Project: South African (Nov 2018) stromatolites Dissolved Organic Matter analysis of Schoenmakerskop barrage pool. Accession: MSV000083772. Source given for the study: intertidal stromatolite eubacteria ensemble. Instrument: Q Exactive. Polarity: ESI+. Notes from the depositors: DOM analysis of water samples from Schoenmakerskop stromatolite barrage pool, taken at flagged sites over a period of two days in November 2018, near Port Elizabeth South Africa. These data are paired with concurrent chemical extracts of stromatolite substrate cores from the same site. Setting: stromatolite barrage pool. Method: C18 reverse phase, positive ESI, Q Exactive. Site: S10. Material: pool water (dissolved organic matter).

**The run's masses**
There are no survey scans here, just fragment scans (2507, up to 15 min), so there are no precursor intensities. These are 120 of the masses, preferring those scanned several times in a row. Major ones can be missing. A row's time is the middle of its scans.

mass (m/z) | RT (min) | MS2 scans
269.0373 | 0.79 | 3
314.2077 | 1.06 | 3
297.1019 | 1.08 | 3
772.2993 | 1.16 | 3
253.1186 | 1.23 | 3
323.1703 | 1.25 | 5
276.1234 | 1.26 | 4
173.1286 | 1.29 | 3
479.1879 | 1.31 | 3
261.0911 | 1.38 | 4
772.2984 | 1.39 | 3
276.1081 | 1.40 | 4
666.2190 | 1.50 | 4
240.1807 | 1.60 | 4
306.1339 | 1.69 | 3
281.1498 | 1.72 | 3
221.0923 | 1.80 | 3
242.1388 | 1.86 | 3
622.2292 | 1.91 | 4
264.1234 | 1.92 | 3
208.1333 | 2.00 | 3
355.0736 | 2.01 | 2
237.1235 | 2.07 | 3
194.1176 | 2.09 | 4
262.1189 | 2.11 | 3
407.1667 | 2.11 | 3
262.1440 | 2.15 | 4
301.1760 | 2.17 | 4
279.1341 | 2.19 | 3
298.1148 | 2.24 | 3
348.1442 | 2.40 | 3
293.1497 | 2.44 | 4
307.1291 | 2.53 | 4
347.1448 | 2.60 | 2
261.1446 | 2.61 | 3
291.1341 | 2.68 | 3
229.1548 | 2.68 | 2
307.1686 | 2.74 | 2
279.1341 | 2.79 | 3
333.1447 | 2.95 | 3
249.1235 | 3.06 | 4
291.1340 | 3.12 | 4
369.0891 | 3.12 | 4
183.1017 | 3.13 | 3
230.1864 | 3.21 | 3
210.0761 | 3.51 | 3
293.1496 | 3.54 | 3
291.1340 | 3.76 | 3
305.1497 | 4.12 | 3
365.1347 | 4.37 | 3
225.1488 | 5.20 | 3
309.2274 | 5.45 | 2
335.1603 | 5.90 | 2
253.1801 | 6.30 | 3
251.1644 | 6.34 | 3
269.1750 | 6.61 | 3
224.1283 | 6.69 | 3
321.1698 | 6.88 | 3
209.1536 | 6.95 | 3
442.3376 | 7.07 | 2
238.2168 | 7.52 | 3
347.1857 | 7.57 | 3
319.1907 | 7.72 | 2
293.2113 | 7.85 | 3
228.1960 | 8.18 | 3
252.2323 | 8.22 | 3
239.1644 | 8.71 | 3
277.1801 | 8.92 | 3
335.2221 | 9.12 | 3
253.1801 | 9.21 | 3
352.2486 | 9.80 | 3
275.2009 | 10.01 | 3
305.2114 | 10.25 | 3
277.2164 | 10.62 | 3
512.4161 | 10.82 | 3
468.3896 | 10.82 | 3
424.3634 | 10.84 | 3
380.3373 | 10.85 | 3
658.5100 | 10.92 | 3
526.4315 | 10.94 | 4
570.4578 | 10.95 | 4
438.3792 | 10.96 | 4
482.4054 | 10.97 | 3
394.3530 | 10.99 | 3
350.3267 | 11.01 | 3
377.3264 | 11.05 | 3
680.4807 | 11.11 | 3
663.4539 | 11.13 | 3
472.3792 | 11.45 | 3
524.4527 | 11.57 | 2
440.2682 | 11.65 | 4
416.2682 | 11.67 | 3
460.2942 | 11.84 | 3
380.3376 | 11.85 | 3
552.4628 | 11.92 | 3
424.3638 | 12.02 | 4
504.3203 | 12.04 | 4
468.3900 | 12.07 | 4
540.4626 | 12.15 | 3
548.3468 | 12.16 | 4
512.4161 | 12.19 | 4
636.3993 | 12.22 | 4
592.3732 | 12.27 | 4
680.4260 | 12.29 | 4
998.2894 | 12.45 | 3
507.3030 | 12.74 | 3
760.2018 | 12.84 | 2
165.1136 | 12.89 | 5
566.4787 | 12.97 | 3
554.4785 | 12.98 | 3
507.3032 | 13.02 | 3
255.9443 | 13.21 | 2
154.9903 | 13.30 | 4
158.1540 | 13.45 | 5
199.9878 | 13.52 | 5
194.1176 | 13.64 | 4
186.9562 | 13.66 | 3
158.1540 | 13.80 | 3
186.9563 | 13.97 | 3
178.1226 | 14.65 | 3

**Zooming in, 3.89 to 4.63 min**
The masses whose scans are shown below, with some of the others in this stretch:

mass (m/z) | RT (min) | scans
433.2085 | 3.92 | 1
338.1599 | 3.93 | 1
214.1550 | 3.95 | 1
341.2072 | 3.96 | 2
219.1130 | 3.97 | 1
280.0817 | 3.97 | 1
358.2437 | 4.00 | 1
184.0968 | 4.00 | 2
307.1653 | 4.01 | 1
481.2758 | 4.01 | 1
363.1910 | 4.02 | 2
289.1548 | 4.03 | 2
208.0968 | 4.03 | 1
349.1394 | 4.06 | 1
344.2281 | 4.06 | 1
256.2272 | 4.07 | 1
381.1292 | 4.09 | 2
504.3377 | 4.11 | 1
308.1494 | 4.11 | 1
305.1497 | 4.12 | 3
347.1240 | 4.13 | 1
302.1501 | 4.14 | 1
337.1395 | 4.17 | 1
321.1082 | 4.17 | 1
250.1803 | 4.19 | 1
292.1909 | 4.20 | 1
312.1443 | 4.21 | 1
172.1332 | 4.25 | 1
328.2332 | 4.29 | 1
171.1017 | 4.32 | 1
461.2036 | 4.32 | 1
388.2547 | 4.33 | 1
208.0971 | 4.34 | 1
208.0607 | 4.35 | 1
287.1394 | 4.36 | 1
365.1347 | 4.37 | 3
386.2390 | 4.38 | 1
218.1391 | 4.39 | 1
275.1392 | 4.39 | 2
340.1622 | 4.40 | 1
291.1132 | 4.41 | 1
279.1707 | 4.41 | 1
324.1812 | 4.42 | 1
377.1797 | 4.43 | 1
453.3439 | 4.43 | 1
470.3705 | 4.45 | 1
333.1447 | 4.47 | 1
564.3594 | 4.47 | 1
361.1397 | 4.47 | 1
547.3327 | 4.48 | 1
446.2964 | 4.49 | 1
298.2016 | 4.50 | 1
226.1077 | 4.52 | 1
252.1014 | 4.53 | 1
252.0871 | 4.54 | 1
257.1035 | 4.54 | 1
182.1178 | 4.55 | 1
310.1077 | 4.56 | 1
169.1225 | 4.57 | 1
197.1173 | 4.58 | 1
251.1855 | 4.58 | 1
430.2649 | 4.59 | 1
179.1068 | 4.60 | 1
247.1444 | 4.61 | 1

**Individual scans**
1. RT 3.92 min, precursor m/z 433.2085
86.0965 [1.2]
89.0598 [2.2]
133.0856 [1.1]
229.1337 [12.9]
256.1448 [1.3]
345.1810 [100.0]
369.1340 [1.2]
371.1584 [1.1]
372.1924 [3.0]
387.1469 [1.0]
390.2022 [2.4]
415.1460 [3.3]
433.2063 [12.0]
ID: Ranked ion formulas (unconfirmed): C21H29N4O6+, score 0.52. If right, neutral C21H28N4O6, [M+H]+. Assuming C21H29N4O6+: peaks explained: 345.1810 C19H25N2O4+, 229.1337 C14H17N2O+.

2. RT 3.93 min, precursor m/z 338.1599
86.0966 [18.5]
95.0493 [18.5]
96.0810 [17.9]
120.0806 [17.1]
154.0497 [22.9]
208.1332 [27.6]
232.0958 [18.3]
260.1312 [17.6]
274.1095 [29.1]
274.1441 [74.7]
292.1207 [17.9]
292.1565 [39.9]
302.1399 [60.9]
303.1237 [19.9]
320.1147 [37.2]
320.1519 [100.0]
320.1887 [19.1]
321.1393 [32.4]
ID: Losses from the precursor: H2O + NH3 to 303.1237, CH2O2 + H2O to 274.1441. Fragments with one fitting formula: 154.0497 C7H8NO3+, 120.0806 C8H10N+, 96.0810 C6H10N+, 95.0493 C6H7O+, 86.0966 C5H12N+. Possible markers: 120.0806 (phenylalanine immonium), 86.0966 (leucine or isoleucine immonium).

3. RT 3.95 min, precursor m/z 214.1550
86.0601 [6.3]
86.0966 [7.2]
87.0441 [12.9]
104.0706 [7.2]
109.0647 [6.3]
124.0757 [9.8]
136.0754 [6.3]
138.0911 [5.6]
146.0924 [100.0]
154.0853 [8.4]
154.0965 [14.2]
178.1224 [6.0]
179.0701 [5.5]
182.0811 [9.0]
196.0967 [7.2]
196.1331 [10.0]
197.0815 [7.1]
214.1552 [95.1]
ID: Tentative composition C10H20N3O2+. The call may need more than this one scan. Estimated probability 0.84.
Candidates for C10H19N3O2 [M+H]+, with the chance of each:
- CC(C)=CCNC(N)=NCCCC(=O)O, p=0.15
- N-(3-carboxypropyl)-N-(3-methyl-2-butenyl) guanidine, CC(C)=CCN(CCCC(=O)O)C(=N)N, p=0.07
- CC(C)=CCOC(=O)CCCN=C(N)N (in silico), p=0.04
- other, p=0.74
Annotated peaks:
- 214.1552 C10H20N3O2+ (precursor)
- 154.0853 C8H12NO2+ loss of C2H8N2
- 146.0924 C5H12N3O2+ loss of C5H8
- 138.0911 C8H12NO+ loss of C2H8N2O
- 136.0754 C8H10NO+
- 124.0757 C7H10NO+ loss of C3H10N2O
- 109.0647 C7H9O+ loss of C3H11N3O
- 104.0706 C4H10NO2+ loss of C6H10N2
- 87.0441 C4H7O2+ loss of C6H13N3
- 86.0966 C5H12N+ loss of C5H8N2O2
- 86.0601 C4H8NO+ loss of C6H12N2O

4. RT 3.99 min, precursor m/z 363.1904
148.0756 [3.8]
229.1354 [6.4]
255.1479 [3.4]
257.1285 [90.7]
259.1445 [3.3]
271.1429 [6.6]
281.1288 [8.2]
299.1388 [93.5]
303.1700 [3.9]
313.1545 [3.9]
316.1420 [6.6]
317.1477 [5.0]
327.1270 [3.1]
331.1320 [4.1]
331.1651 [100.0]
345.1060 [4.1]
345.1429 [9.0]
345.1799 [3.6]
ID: Losses from the precursor: CH4O to 331.1651. Ranked ion formulas (unconfirmed): C15H33NaO6P+, score 0.09.

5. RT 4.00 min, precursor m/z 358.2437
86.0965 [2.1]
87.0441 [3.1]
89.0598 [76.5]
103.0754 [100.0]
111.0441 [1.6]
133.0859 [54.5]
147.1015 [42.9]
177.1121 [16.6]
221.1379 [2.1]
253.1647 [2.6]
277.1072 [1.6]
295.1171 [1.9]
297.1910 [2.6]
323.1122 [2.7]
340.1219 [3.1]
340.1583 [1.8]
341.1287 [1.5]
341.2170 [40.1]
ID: Likely COCCOCCOCCOCCOCCOCCOCCO (C15H32O8, [M+NH4]+). Estimated probability 0.76. Class: Organooxygen compounds.
Candidates for C15H32O8 [M+NH4]+, with the chance of each:
- COCCOCCOCCOCCOCCOCCOCCO, p=0.76
- other, p=0.24
Annotated peaks:
- 341.2170 C15H33O8+ loss of NH3
- 177.1121 C8H17O4+
- 147.1015 C7H15O3+ from *CCOCCOCCOC
- 133.0859 C6H13O3+
- 103.0754 C5H11O2+ from *CCOCCOC
- 89.0598 C4H9O2+

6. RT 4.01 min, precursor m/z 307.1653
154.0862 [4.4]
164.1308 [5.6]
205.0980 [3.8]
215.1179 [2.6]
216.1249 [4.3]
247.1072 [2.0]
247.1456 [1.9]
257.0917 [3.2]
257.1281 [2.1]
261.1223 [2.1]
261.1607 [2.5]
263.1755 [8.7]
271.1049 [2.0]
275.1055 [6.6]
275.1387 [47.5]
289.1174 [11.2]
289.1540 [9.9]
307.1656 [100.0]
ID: Tentative composition C16H23N2O4+. Estimated probability 0.82.
Annotated peaks:
- 307.1656 C16H23N2O4+ (precursor)
- 289.1540 C16H21N2O3+ loss of H2O
- 275.1387 C15H19N2O3+ loss of CH4O
- 263.1755 C15H23N2O2+ loss of CO2
- 261.1607 C15H21N2O2+ loss of CH2O2
- 257.1281 C15H17N2O2+
- 247.1072 C13H15N2O3+ loss of C3H8O
- 215.1179 C13H15N2O+ loss of C3H8O3
- 205.0980 C11H13N2O2+ loss of C5H10O2
- 164.1308 C10H16N2+•
- 154.0862 C8H12NO2+ loss of C8H11NO2

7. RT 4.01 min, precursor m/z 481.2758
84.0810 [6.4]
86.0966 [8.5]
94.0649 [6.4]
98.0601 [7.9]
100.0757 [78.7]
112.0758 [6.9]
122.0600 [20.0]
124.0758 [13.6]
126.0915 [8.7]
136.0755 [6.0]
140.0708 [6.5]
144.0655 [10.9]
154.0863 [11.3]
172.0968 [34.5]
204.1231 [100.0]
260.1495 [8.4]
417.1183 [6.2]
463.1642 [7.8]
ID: Ranked ion formulas (unconfirmed): C21H41N2O10+, score 0.59. Assuming C21H41N2O10+: peaks explained: 260.1495 C12H22NO5+, 204.1231 C9H18NO4+, 172.0968 C8H14NO3+, 154.0863 C8H12NO2+, 144.0655 C6H10NO3+, 140.0708 C7H10NO2+, 136.0755 C8H10NO+, 126.0915 C7H12NO+, 124.0758 C7H10NO+, 122.0600 C7H8NO+, 112.0758 C6H10NO+, 100.0757 C5H10NO+, 98.0601 C5H8NO+, 94.0649 C6H8N+, 86.0966 C5H12N+, 84.0810 C5H10N+.

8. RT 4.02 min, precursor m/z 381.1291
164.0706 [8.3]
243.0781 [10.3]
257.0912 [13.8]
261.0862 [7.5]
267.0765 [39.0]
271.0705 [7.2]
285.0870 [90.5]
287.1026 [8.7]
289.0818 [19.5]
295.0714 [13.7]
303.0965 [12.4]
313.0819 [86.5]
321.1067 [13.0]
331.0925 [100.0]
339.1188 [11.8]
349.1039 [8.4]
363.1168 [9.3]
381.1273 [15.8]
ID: Ion C17H21N2O8+, likely [M+H]+ of C17H20N2O8; structure open. Estimated probability 0.87.
Annotated peaks:
- 381.1273 C17H21N2O8+ (precursor)
- 349.1039 C16H17N2O7+ loss of CH4O
- 339.1188 C15H19N2O7+ loss of C2H2O
- 331.0925 C16H15N2O6+
- 313.0819 C16H13N2O5+
- 295.0714 C16H11N2O4+
- 289.0818 C14H13N2O5+ loss of C3H8O3
- 287.1026 C15H15N2O4+ loss of C2H6O4
- 285.0870 C15H13N2O4+
- 271.0705 C14H11N2O4+
- 267.0765 C15H11N2O3+
- 261.0862 C13H13N2O4+ loss of C4H8O4
- 257.0912 C14H13N2O3+ loss of C3H8O5
- 164.0706 C9H10NO2+

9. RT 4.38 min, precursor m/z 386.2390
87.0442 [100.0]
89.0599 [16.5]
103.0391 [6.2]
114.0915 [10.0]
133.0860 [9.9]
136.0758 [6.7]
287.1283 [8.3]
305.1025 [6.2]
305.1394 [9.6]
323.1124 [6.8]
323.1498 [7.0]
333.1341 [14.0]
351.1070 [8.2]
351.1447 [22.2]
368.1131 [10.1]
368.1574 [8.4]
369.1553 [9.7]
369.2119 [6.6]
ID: Ion C16H36NO9+, likely [M+NH4]+ of C16H32O9; structure open. Estimated probability 0.94.
Annotated peaks:
- 369.2119 C16H33O9+ loss of NH3
- 133.0860 C6H13O3+
- 103.0391 C4H7O3+
- 89.0599 C4H9O2+
- 87.0442 C4H7O2+

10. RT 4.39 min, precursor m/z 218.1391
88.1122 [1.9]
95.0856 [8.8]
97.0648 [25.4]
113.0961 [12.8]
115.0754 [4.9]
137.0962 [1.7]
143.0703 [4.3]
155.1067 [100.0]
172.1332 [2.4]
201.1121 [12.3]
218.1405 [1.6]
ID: Ion formula C10H20NO4+; adduct and structure open. Estimated probability 1.00.
Annotated peaks:
- 218.1405 C10H20NO4+ (precursor)
- 201.1121 C10H17O4+ loss of NH3
- 155.1067 C9H15O2+ loss of CH5NO2
- 143.0703 C7H11O3+ loss of C3H9NO
- 115.0754 C6H11O2+ loss of C4H9NO2
- 113.0961 C7H13O+ loss of C3H7NO3
- 97.0648 C6H9O+ loss of C4H11NO3
- 95.0856 C7H11+ loss of C3H9NO4

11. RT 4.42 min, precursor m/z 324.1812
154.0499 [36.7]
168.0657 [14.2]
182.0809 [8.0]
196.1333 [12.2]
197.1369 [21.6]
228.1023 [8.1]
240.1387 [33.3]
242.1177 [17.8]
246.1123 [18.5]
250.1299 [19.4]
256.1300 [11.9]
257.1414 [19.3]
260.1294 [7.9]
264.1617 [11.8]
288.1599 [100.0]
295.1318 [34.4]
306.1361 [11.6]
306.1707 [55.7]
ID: Ion C17H26NO5+, likely [M+H]+ of C17H25NO5; structure open. Estimated probability 0.77.
Annotated peaks:
- 306.1707 C17H24NO4+ loss of H2O
- 288.1599 C17H22NO3+ loss of 2 H2O
- 257.1414 C16H19NO2+•
- 256.1300 C13H20O5+•
- 246.1123 C14H16NO3+
- 242.1177 C15H16NO2+
- 240.1387 C16H18NO+
- 228.1023 C14H14NO2+
- 196.1333 C11H18NO2+ loss of C6H8O3
- 182.0809 C9H12NO3+ loss of C8H14O2
- 168.0657 C8H10NO3+ loss of C9H16O2
- 154.0499 C7H8NO3+ loss of C10H18O2

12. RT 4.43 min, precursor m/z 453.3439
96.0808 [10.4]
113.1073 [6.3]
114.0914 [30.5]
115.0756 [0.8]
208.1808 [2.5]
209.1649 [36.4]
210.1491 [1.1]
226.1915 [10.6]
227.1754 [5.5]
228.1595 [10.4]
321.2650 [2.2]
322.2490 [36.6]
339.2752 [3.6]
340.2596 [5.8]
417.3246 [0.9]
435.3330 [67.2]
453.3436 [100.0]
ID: Ion formula C24H45N4O4+; adduct and structure open. Estimated probability 0.99. Class: Lactams.
Annotated peaks:
- 453.3436 C24H45N4O4+ (precursor)
- 435.3330 C24H43N4O3+ loss of H2O
- 340.2596 C18H34N3O3+ loss of C6H11NO
- 339.2752 C18H35N4O2+ loss of C6H10O2
- 322.2490 C18H32N3O2+ loss of C6H13NO2
- 228.1595 C12H22NO3+
- 227.1754 C12H23N2O2+
- 226.1915 C12H24N3O+
- 209.1649 C12H21N2O+
- 114.0914 C6H12NO+
- 113.1073 C6H13N2+
- 96.0808 C6H10N+

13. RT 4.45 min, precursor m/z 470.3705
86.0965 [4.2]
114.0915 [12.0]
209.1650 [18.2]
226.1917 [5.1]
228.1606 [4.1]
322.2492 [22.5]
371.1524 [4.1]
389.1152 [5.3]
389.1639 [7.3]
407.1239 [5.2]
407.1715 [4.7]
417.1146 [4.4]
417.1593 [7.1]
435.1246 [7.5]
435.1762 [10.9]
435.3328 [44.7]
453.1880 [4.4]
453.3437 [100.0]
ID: [M+NH4]+ of C24H44N4O4; a weak lead is O=C1CCCCCNC(=O)CCCCCNC(=O)CCCCCNC(=O)CCCCCN1 or something close to it. Estimated probability 0.51.
Candidates for C24H44N4O4 [M+NH4]+, with the chance of each:
- O=C1CCCCCNC(=O)CCCCCNC(=O)CCCCCNC(=O)CCCCCN1, p=0.27
- other, p=0.73
Annotated peaks:
- 453.3437 C24H45N4O4+ loss of NH3
- 435.3328 C24H43N4O3+ loss of H2O + NH3
- 322.2492 C18H32N3O2+ loss of C6H16N2O2
- 226.1917 C12H24N3O+
- 209.1650 C12H21N2O+
- 114.0915 C6H12NO+
- 86.0965 C5H12N+

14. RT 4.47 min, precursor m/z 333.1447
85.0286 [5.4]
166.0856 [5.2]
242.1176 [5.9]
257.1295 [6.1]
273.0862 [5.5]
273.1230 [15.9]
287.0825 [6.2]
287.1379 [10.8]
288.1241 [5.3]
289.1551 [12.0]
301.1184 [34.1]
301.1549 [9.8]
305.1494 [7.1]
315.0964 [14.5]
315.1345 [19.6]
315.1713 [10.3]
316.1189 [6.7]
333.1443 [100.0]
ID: Ion formula C17H21N2O5+; adduct and structure open. Estimated probability 0.96.
Annotated peaks:
- 333.1443 C17H21N2O5+ (precursor)
- 316.1189 C17H18NO5+ loss of NH3
- 315.1345 C17H19N2O4+ loss of H2O
- 305.1494 C16H21N2O4+ loss of CO
- 301.1184 C16H17N2O4+ loss of CH4O
- 289.1551 C16H21N2O3+ loss of CO2
- 273.1230 C15H17N2O3+ loss of C2H4O2
- 273.0862 C14H13N2O4+ loss of C3H8O
- 257.1295 C15H17N2O2+ loss of C2H4O3
- 242.1176 C15H16NO2+ loss of C2H5NO3
- 166.0856 C9H12NO2+ loss of C8H9NO3
- 85.0286 C4H5O2+

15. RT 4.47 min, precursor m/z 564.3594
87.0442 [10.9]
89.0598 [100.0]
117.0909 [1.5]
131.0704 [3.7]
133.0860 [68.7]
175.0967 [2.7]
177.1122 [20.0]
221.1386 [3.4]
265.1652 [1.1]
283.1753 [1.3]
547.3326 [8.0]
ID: Level 2: dodecaethylene glycol | C24H50O13 | [M+NH4]+ | OCCOCCOCCOCCOCCOCCOCCOCCOCCOCCOCCOCCO. Class: Organic oxygen compounds / Organooxygen compounds.
Annotated peaks:
- 547.3326 C24H51O13+ loss of NH3
- 265.1652 C12H25O6+ from *CCOCCOCCOCCOCCOCCO
- 221.1386 C10H21O5+ from *CCOCCOCCOCCOCCO
- 177.1122 C8H17O4+ from *CCOCCOCCOCCO
- 175.0967 C8H15O4+
- 133.0860 C6H13O3+ from *CCOCCOCCO
- 131.0704 C6H11O3+
- 117.0909 C6H13O2+
- 89.0598 C4H9O2+ from *CCOCCO
- 87.0442 C4H7O2+

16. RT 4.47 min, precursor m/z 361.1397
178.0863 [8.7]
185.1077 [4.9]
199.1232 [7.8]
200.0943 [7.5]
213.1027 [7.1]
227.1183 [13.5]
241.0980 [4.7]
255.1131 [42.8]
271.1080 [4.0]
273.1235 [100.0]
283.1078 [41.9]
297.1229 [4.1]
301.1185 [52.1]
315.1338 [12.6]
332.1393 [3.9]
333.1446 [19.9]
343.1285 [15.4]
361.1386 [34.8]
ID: Ion C18H21N2O6+, likely [M+H]+ of C18H20N2O6; structure open. Estimated probability 0.97.
Candidates for C18H20N2O6 [M+H]+, with the chance of each:
- CC1=C(CCC(=O)O)C(=Cc2[nH]c(C=O)c(C)c2CCC(=O)O)NC1=O (in silico), p=0.09
- Cc1c(-c2[nH]c(C=O)c(CCC(=O)O)c2C)[nH]c(C=O)c1CCC(=O)O (in silico), p=0.03
- Cc1c(C=O)[nH]c(-c2[nH]c(C=O)c(C)c2CCC(=O)O)c1CCC(=O)O (in silico), p=0.03
- other, p=0.85
Annotated peaks:
- 361.1386 C18H21N2O6+ (precursor)
- 343.1285 C18H19N2O5+ loss of H2O
- 333.1446 C17H21N2O5+ loss of CO
- 315.1338 C17H19N2O4+ loss of CH2O2
- 301.1185 C16H17N2O4+ loss of C2H4O2
- 297.1229 C17H17N2O3+ loss of CH2O2 + H2O
- 283.1078 C16H15N2O3+ loss of C2H6O3
- 273.1235 C15H17N2O3+ loss of C3H4O3
- 255.1131 C15H15N2O2+ loss of C3H6O4
- 241.0980 C14H13N2O2+ loss of C4H8O4
- 227.1183 C14H15N2O+ loss of C4H6O5
- 213.1027 C13H13N2O+ loss of C5H8O5
- 199.1232 C13H15N2+ loss of C5H6O6
- 185.1077 C12H13N2+ loss of C6H8O6
- 178.0863 C10H12NO2+ loss of C8H9NO4

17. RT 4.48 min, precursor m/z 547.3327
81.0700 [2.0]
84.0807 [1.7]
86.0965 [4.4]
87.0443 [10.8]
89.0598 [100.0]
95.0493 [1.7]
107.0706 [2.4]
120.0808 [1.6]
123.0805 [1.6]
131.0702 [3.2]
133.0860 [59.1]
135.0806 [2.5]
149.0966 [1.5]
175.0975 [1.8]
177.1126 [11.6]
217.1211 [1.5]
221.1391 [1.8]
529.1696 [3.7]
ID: Elutes with scan 15, and together they fit one molecule, C24H50O13, as [M+NH4]+ there and [M+H]+ here. Likely dodecaethylene glycol, OCCOCCOCCOCCOCCOCCOCCOCCOCCOCCOCCOCCO (C24H50O13, [M+H]+). Estimated probability 0.82.
Candidates for C24H50O13 [M+H]+, with the chance of each:
- dodecaethylene glycol, OCCOCCOCCOCCOCCOCCOCCOCCOCCOCCOCCOCCO, p=0.82
- other, p=0.18
Annotated peaks:
- 177.1126 C8H17O4+ from *CCOCCOCCOCCO
- 133.0860 C6H13O3+ from *CCOCCOCCO
- 89.0598 C4H9O2+ from *CCOCCO
- 87.0443 C4H7O2+

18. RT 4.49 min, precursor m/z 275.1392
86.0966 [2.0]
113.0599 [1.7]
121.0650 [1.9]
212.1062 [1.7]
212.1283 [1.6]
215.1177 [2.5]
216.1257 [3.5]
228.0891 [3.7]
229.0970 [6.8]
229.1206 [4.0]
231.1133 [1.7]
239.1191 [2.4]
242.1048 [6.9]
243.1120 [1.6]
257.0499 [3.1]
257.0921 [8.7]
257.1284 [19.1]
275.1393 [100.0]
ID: Ion formula C15H19N2O3+; adduct and structure open. Estimated probability 0.99.
Annotated peaks:
- 275.1393 C15H19N2O3+ (precursor)
- 257.1284 C15H17N2O2+ loss of H2O
- 243.1120 C14H15N2O2+ loss of CH4O
- 242.1048 C14H14N2O2+•
- 231.1133 C13H15N2O2+ loss of C2H4O
- 229.0970 C13H13N2O2+ loss of C2H6O
- 228.0891 C13H12N2O2+•
- 216.1257 C13H16N2O+•
- 215.1177 C13H15N2O+ loss of C2H4O2
- 212.1062 C14H14NO+ loss of CH5NO2
- 121.0650 C8H9O+ loss of C7H10N2O2
- 113.0599 C6H9O2+ loss of C9H10N2O
- 86.0966 C5H12N+ loss of C10H7NO3

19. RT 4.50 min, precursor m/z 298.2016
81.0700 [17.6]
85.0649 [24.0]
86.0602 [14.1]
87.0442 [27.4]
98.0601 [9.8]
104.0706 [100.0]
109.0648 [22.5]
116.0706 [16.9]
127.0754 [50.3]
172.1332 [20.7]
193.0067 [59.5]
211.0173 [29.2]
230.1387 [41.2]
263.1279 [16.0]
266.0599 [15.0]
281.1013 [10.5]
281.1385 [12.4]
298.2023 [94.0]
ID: Ion formula C16H28NO4+; adduct and structure open. Estimated probability 0.99.
Annotated peaks:
- 298.2023 C16H28NO4+ (precursor)
- 230.1387 C11H20NO4+ loss of C5H8
- 172.1332 C9H18NO2+ loss of C7H10O2
- 127.0754 C7H11O2+ loss of C9H17NO2
- 116.0706 C5H10NO2+ loss of C11H18O2
- 109.0648 C7H9O+ loss of C9H19NO3
- 104.0706 C4H10NO2+ loss of C12H18O2
- 98.0601 C5H8NO+
- 87.0442 C4H7O2+
- 86.0602 C4H8NO+
- 85.0649 C5H9O+
- 81.0700 C6H9+

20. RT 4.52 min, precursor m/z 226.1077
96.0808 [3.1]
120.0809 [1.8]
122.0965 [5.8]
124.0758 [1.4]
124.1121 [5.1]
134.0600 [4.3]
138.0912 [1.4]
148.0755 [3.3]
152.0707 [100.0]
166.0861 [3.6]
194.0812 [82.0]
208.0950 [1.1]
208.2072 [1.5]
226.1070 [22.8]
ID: Ion C11H16NO4+, likely [M+H]+ of C11H15NO4; structure open. Estimated probability 0.91.
Annotated peaks:
- 226.1070 C11H16NO4+ (precursor)
- 194.0812 C10H12NO3+ loss of CH4O
- 152.0707 C8H10NO2+ loss of C3H6O2
- 134.0600 C8H8NO+ loss of C3H8O3
- 124.1121 C8H14N+ loss of C3H2O4
- 122.0965 C8H12N+ loss of C3H4O4

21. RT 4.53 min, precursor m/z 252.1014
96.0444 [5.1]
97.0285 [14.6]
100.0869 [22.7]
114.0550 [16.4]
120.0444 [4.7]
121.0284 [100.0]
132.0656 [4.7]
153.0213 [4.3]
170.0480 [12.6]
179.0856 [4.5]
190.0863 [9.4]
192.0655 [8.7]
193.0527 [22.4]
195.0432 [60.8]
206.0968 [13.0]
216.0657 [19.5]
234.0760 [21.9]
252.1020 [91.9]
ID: Cycloguanil, CC1(C)N=C(N)N=C(N)N1c1ccc(Cl)cc1 or a close isomer (C11H14ClN5, [M+H]+). Estimated probability 0.93.
Candidates for C11H14ClN5 [M+H]+, with the chance of each:
- Cycloguanil, CC1(C)N=C(N)N=C(N)N1c1ccc(Cl)cc1, p=0.46
- 1-(3-chlorophenyl)-6,6-dimethyl-1,3,5-triazine-2,4-diamine, CC1(C)N=C(N)N=C(N)N1c1cccc(Cl)c1, p=0.07
- other, p=0.47
Annotated peaks:
- 252.1020 C11H15ClN5+ (precursor)
- 195.0432 C8H8ClN4+ loss of C3H7N
- 193.0527 C10H10ClN2+ loss of CH5N3
- 170.0480 C7H9ClN3+ loss of C4H6N2
- 153.0213 C7H6ClN2+ loss of C4H9N3
- 100.0869 C4H10N3+ loss of C7H5ClN2

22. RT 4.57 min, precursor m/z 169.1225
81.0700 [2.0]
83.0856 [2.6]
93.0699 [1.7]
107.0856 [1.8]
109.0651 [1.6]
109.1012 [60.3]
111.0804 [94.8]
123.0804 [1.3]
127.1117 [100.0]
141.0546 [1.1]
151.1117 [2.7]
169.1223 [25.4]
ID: Ion formula C10H17O2+; adduct and structure open. Estimated probability 1.00.
Annotated peaks:
- 169.1223 C10H17O2+ (precursor)
- 127.1117 C8H15O+ loss of C2H2O
- 111.0804 C7H11O+ loss of C3H6O
- 109.1012 C8H13+ loss of C2H4O2

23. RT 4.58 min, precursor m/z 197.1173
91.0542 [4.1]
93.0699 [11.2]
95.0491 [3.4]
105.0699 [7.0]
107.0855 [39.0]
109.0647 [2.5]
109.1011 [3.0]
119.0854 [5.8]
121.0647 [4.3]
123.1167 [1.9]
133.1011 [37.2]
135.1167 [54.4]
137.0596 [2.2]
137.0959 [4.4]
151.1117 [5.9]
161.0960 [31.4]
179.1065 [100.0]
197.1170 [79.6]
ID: [M+H]+, C11H16O3, CC1(C)CC(O)CC2(C)OC(=O)C=C12, Loliolide [level 2].
Annotated peaks:
- 197.1170 C11H17O3+ (precursor)
- 179.1065 C11H15O2+ loss of H2O
- 161.0960 C11H13O+ loss of 2 H2O
- 151.1117 C10H15O+ loss of CH2O2
- 137.0959 C9H13O+ loss of C2H4O2
- 137.0596 C8H9O2+ loss of C3H8O
- 135.1167 C10H15+ loss of CH2O3
- 133.1011 C10H13+ loss of CH2O2 + H2O
- 123.1167 C9H15+ loss of C2H2O3
- 121.0647 C8H9O+ loss of C3H8O2
- 119.0854 C9H11+ loss of C2H6O3
- 109.1011 C8H13+ loss of C3H4O3
- 109.0647 C7H9O+ loss of C4H8O2
- 107.0855 C8H11+ loss of C3H6O3
- 105.0699 C8H9+ loss of C3H8O3
- 95.0491 C6H7O+ loss of C5H10O2
- 93.0699 C7H9+ loss of C4H8O3
- 91.0542 C7H7+ loss of C4H10O3

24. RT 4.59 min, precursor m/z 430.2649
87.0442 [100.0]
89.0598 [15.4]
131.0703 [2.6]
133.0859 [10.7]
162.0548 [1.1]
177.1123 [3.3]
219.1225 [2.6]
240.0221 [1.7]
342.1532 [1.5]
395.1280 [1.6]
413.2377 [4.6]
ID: Ion C18H40NO10+, likely [M+NH4]+ of C18H36O10; structure open. Estimated probability 1.00.
Candidates for C18H36O10 [M+NH4]+, with the chance of each:
- CC(=O)OCCOCCOCCOCCOCCOCCOCCOCCO (in silico), p=0.19
- OCCOCCOCCOC=COCCOCCOCCOCCOCCO, p=0.04
- other, p=0.77
Annotated peaks:
- 413.2377 C18H37O10+ loss of NH3
- 133.0859 C6H13O3+
- 89.0598 C4H9O2+
- 87.0442 C4H7O2+

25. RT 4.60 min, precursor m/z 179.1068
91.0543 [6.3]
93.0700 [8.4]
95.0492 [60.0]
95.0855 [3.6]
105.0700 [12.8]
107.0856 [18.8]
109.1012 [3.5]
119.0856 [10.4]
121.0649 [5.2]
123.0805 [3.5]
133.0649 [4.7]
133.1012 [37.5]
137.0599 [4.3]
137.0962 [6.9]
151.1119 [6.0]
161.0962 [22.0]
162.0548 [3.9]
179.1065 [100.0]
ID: Ion formula C11H15O2+; adduct and structure open. Estimated probability 1.00.
Annotated peaks:
- 179.1065 C11H15O2+ (precursor)
- 161.0962 C11H13O+ loss of H2O
- 151.1119 C10H15O+ loss of CO
- 137.0962 C9H13O+ loss of C2H2O
- 137.0599 C8H9O2+ loss of C3H6
- 133.1012 C10H13+ loss of CH2O2
- 133.0649 C9H9O+ loss of C2H6O
- 123.0805 C8H11O+ loss of C3H4O
- 121.0649 C8H9O+ loss of C3H6O
- 119.0856 C9H11+ loss of C2H4O2
- 109.1012 C8H13+ loss of C3H2O2
- 107.0856 C8H11+ loss of C3H4O2
- 105.0700 C8H9+ loss of C3H6O2
- 95.0855 C7H11+ loss of C4H4O2
- 95.0492 C6H7O+ loss of C5H8O
- 93.0700 C7H9+ loss of C4H6O2
- 91.0543 C7H7+ loss of C4H8O2

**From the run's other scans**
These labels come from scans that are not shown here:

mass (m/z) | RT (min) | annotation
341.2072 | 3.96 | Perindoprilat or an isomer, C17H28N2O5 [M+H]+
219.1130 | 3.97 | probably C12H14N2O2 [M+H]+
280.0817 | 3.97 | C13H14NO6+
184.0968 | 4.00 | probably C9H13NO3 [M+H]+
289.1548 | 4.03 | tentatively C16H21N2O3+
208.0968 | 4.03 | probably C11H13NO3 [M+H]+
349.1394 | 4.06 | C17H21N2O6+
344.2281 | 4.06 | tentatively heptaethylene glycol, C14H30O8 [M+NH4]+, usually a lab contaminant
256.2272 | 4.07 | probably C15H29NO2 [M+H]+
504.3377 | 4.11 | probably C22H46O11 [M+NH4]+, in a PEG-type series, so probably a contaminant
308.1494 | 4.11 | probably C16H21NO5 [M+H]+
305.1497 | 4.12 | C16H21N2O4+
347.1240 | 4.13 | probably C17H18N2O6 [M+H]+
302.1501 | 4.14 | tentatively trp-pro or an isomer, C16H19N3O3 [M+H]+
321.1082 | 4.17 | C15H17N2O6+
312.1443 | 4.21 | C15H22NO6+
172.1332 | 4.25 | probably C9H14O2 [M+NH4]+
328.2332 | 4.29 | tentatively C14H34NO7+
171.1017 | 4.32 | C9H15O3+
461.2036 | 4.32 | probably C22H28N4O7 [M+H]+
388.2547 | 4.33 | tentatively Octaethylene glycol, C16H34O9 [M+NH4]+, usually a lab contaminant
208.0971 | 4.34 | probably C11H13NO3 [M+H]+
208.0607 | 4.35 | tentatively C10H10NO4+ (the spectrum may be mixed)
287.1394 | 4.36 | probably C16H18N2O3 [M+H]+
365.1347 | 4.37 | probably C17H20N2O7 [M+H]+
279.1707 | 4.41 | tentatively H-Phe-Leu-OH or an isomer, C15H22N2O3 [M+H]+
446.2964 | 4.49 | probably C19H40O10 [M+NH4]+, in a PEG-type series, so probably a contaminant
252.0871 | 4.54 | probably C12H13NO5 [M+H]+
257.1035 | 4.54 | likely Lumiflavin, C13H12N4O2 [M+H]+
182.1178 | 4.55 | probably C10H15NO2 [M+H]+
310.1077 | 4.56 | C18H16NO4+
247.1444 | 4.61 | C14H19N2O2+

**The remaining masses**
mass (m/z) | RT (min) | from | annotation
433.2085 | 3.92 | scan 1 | unknown
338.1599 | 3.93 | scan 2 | unknown
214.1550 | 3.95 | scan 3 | tentatively C10H20N3O2+
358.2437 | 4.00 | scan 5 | likely COCCOCCOCCOCCOCCOCCOCCO, C15H32O8 [M+NH4]+, usually a lab contaminant
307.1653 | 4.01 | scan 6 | tentatively C16H23N2O4+
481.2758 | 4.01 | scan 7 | unknown
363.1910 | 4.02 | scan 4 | unknown
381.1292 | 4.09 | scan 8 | probably C17H20N2O8 [M+H]+
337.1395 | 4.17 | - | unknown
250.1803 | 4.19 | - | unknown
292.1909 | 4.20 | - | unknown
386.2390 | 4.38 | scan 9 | probably C16H32O9 [M+NH4]+, in a PEG-type series, so probably a contaminant
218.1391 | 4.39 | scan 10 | C10H20NO4+
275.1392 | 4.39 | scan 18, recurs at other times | C15H19N2O3+ (perhaps background, or a peak's tail)
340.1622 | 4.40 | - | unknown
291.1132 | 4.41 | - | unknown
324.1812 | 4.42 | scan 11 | probably C17H25NO5 [M+H]+
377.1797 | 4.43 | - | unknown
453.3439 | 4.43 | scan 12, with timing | probably [M+H]+ of the molecule that gives 470.3705 (tentatively O=C1CCCCCNC(=O)CCCCCNC(=O)CCCCCNC(=O)CCCCCN1 or an isomer), usually a lab contaminant
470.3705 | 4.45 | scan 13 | tentatively O=C1CCCCCNC(=O)CCCCCNC(=O)CCCCCNC(=O)CCCCCN1 or an isomer, C24H44N4O4 [M+NH4]+, usually a lab contaminant
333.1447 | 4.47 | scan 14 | C17H21N2O5+
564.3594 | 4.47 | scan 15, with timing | probably [M+NH4]+ of the molecule that gives 547.3327 (likely dodecaethylene glycol), usually a lab contaminant
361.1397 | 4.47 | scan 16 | probably C18H20N2O6 [M+H]+
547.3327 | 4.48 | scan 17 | likely dodecaethylene glycol, C24H50O13 [M+H]+, usually a lab contaminant
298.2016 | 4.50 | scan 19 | C16H28NO4+
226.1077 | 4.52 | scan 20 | probably C11H15NO4 [M+H]+
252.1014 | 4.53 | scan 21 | Cycloguanil or an isomer, C11H14ClN5 [M+H]+
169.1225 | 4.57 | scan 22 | C10H17O2+
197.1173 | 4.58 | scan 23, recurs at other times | putatively Loliolide, C11H16O3 [M+H]+ (perhaps background, or a peak's tail)
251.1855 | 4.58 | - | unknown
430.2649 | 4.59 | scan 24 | probably C18H36O10 [M+NH4]+, in a PEG-type series, so probably a contaminant
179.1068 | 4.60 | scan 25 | C11H15O2+

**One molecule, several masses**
- At 4.45 min, 2 masses probably come from one molecule, tentatively O=C1CCCCCNC(=O)CCCCCNC(=O)CCCCCNC(=O)CCCCCN1 or an isomer (C24H44N4O4), usually a lab contaminant: 470.3705 [M+NH4]+ and 453.3439 [M+H]+.
- At 4.48 min, 2 masses probably come from one molecule, likely dodecaethylene glycol (C24H50O13), usually a lab contaminant: 547.3327 [M+H]+ and 564.3594 [M+NH4]+.